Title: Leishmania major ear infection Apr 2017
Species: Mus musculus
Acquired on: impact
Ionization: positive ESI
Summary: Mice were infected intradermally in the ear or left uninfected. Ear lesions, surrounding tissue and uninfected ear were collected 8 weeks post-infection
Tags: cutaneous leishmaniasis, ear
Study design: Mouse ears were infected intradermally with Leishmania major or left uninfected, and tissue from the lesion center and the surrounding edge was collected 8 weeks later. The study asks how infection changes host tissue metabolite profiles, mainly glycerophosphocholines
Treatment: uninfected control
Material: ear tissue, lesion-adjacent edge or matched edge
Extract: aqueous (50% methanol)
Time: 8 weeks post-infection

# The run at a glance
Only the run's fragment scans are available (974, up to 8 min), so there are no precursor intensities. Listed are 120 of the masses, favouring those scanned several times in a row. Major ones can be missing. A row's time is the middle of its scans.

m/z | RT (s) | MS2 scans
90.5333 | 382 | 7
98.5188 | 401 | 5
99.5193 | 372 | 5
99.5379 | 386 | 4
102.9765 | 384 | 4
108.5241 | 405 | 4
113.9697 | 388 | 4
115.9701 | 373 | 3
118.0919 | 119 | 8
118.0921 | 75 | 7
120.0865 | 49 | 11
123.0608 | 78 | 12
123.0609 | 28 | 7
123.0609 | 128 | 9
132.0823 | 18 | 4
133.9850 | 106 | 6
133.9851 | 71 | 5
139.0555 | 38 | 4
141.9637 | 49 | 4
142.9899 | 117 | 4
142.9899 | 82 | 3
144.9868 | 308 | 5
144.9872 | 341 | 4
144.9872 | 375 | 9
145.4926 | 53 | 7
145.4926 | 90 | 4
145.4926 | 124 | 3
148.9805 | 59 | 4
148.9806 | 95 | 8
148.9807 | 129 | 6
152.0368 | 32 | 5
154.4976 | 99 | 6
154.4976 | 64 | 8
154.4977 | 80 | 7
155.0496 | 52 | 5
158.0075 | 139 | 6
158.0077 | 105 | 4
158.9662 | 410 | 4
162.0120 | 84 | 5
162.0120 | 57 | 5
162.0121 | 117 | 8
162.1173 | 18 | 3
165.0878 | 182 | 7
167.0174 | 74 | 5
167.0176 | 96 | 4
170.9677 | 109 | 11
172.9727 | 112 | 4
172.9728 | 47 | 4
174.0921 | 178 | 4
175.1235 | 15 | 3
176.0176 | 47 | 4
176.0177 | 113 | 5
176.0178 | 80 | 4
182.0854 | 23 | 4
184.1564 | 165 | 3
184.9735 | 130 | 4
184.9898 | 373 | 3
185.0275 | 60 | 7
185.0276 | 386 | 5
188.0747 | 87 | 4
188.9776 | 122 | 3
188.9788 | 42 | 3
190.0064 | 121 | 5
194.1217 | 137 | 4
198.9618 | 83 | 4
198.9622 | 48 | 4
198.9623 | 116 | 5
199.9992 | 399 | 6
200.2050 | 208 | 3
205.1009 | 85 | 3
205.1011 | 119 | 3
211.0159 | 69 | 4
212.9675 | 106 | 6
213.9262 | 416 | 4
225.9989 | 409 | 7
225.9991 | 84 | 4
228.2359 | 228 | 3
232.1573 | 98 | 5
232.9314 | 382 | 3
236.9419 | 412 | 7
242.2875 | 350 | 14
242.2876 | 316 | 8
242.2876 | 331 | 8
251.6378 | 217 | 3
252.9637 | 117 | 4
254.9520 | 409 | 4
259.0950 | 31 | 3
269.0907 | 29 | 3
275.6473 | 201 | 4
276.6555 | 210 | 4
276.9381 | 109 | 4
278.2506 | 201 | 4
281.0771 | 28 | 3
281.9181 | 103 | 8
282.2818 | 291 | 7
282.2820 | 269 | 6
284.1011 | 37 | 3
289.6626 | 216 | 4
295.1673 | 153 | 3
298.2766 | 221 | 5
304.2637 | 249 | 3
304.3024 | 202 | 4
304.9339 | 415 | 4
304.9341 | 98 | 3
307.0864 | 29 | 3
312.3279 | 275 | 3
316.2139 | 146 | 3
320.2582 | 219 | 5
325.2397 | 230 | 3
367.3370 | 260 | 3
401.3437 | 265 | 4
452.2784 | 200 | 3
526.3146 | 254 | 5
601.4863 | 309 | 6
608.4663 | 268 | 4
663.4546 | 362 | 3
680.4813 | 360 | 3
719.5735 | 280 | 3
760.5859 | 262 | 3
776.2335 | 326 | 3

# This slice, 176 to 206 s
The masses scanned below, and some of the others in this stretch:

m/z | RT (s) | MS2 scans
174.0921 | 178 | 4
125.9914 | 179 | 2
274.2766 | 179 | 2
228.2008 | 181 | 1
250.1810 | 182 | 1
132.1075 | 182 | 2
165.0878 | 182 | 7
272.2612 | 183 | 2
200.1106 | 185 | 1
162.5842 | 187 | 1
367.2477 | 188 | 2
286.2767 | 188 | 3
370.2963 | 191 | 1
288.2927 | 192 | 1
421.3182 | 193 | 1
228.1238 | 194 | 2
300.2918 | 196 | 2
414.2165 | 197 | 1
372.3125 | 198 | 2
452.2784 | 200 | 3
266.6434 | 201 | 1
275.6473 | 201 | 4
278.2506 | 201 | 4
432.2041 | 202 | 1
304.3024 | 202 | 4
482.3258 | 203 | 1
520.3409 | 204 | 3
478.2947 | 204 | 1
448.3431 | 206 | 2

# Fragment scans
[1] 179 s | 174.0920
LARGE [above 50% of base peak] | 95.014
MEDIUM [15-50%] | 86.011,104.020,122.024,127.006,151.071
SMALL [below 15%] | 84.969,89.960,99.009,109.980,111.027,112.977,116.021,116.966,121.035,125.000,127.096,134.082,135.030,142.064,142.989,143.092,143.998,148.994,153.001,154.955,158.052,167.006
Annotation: No confident match or formula.

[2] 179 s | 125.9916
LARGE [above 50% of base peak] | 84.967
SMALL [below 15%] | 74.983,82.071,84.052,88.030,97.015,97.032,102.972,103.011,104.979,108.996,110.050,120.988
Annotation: Reads as inorganic or metal-containing ion. This scan alone may not settle the call. Estimated probability 0.68.

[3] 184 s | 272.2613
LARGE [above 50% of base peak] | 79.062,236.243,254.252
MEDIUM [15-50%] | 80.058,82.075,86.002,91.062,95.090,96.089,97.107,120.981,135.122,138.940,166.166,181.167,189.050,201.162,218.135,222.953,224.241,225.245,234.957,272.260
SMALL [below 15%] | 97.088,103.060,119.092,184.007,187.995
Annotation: Losses from the precursor: H2O to 254.252, 2 H2O to 236.243.

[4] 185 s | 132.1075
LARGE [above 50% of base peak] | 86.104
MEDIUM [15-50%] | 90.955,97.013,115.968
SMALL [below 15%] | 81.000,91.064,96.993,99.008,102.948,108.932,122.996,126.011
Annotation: Losses from the precursor: CH2O2 to 86.104.

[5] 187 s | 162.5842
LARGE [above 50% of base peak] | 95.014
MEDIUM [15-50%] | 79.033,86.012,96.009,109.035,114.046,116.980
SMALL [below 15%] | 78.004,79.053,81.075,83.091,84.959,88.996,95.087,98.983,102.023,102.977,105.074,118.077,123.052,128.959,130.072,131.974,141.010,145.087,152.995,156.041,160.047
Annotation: No annotation.

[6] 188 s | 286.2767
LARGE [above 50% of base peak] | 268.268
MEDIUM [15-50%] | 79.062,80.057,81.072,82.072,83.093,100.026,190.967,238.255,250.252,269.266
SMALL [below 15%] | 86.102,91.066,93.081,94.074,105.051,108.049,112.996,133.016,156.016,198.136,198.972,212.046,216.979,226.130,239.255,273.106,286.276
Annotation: Tentative composition C17H36NO2+. This scan alone may not settle the call.

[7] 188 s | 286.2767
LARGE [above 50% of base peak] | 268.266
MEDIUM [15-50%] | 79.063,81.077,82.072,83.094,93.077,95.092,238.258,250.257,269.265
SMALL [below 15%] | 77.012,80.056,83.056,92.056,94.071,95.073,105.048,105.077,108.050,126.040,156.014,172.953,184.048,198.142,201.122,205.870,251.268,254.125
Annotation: Tentative composition C17H36NO2+. This scan alone may not settle the call.

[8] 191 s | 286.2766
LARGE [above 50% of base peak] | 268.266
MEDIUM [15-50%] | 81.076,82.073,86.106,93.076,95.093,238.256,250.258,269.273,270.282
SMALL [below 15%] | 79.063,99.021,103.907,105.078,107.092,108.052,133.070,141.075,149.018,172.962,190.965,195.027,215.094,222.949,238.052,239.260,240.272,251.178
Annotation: Tentative composition C17H36NO2+. This scan alone may not settle the call.

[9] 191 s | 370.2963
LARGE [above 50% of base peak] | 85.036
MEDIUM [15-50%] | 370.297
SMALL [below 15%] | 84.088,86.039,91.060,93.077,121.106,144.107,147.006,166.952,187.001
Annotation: Tentative composition C21H40NO4+. The call may need more than this one scan.

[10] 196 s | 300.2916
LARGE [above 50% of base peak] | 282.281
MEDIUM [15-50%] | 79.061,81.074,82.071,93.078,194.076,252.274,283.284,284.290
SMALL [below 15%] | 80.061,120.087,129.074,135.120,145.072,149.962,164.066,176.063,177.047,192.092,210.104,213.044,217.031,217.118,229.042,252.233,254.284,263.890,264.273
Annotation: Tentative composition C18H38NO2+.

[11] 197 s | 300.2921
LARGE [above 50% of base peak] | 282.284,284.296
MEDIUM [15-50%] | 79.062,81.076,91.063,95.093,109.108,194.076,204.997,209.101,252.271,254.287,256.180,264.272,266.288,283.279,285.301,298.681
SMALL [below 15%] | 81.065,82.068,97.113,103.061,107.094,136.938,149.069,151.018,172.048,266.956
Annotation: Ion formula C18H38NO2+; adduct and structure open. This scan alone may not settle the call. Much of the strong signal is not assigned to this ion.

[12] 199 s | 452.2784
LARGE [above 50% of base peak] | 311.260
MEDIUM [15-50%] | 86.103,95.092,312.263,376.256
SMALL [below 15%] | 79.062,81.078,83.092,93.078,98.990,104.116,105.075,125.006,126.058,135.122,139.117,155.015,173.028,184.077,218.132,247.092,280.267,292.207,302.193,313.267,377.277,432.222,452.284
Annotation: Tentative composition C21H43NO7P+.

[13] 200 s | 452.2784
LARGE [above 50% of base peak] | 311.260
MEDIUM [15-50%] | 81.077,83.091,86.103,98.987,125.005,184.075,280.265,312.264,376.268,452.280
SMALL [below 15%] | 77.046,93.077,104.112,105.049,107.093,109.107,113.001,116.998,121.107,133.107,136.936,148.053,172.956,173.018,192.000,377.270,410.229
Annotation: Tentative composition C21H43NO7P+. Estimated probability 0.75. Likely class: Glycerophospholipids.
Annotated peaks:
  113.001 = CH6O4P+
  184.075 = C5H15NO4P+
  280.265 = C18H34NO+
  311.260 = C19H35O3+
  410.229 = C18H37NO7P+ (loss of C3H6)
  452.280 = C21H43NO7P+ precursor

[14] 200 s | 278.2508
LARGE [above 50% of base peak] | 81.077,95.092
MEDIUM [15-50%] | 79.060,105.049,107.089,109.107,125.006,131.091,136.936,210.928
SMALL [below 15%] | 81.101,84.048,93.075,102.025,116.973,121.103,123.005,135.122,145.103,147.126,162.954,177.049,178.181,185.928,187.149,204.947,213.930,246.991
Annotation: No confident match or formula.

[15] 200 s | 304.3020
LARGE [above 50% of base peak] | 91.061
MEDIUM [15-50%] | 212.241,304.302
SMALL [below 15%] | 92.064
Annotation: Tentative composition C21H38N+. This scan alone may not settle the call. Much of the strong signal is not assigned to this ion.

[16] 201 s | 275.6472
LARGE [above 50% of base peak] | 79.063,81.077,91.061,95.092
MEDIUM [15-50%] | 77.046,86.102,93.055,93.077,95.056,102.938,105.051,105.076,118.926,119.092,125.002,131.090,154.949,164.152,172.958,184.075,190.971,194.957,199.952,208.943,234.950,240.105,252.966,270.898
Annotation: Unassigned.

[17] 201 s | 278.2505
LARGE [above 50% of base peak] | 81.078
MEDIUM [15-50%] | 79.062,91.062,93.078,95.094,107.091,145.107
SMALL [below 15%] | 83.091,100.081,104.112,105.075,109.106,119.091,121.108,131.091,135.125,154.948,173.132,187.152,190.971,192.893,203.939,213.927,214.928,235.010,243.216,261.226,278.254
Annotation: Tentative composition C18H32NO+. This scan alone may not settle the call. Much of the strong signal is not assigned to this ion.

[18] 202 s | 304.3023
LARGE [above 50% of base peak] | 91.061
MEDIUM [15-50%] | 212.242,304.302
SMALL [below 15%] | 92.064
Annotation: Tentative composition C21H38N+. This scan alone may not settle the call. Much of the strong signal is not assigned to this ion.

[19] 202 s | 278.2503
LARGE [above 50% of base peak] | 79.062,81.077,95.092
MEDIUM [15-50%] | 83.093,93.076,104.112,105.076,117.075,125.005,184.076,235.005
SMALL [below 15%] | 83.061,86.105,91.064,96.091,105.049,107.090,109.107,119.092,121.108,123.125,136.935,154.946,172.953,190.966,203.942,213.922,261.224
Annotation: Tentative composition C18H32NO+. This scan alone may not settle the call. Much of the strong signal is not assigned to this ion.

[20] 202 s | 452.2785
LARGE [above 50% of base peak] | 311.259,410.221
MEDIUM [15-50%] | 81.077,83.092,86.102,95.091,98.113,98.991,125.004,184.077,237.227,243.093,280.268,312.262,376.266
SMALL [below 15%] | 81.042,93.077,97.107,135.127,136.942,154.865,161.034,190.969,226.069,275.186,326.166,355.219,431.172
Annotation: Tentative composition C21H43NO7P+.

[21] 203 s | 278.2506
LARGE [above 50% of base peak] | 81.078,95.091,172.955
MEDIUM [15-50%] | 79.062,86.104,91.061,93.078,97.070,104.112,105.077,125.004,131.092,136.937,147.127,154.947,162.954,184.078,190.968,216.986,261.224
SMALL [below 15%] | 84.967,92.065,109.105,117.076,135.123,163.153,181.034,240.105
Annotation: Losses from the precursor: NH3 to 261.224.

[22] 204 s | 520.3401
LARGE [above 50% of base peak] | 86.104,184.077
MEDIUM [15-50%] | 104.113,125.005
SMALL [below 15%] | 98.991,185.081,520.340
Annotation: Tentative composition C26H51NO7P+. The call may need more than this one scan. Much of the strong signal is not assigned to this ion.

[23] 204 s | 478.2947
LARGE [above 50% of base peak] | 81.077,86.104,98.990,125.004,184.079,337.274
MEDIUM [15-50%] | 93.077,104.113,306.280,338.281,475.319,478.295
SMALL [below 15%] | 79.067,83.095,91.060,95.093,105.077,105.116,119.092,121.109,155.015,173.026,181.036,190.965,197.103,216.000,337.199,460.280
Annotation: Tentative composition C23H45NO7P+.

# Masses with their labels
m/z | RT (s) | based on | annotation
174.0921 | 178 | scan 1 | not assigned
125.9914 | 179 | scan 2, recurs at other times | probably an inorganic or metal-containing ion (perhaps background, or a peak's tail)
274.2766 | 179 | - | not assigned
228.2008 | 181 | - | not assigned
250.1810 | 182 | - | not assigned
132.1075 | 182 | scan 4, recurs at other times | not assigned (perhaps background, or a peak's tail)
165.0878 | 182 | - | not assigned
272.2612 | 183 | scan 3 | not assigned
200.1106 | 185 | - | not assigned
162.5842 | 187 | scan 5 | not assigned
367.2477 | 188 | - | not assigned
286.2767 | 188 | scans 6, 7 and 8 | tentatively C17H36NO2+
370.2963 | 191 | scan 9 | tentatively C21H40NO4+
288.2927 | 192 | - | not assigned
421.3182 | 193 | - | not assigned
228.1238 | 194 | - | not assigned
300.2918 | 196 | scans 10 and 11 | tentatively C18H38NO2+
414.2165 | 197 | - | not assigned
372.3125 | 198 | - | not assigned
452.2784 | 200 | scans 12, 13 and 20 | tentatively C21H43NO7P+
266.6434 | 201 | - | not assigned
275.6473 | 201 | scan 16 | not assigned
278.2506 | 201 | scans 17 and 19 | tentatively C18H32NO+ (the spectrum may be mixed)
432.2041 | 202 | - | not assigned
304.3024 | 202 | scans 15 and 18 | tentatively C21H38N+ (the spectrum may be mixed)
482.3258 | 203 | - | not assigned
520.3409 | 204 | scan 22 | tentatively C26H51NO7P+ (the spectrum may be mixed)
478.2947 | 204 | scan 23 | tentatively C23H45NO7P+
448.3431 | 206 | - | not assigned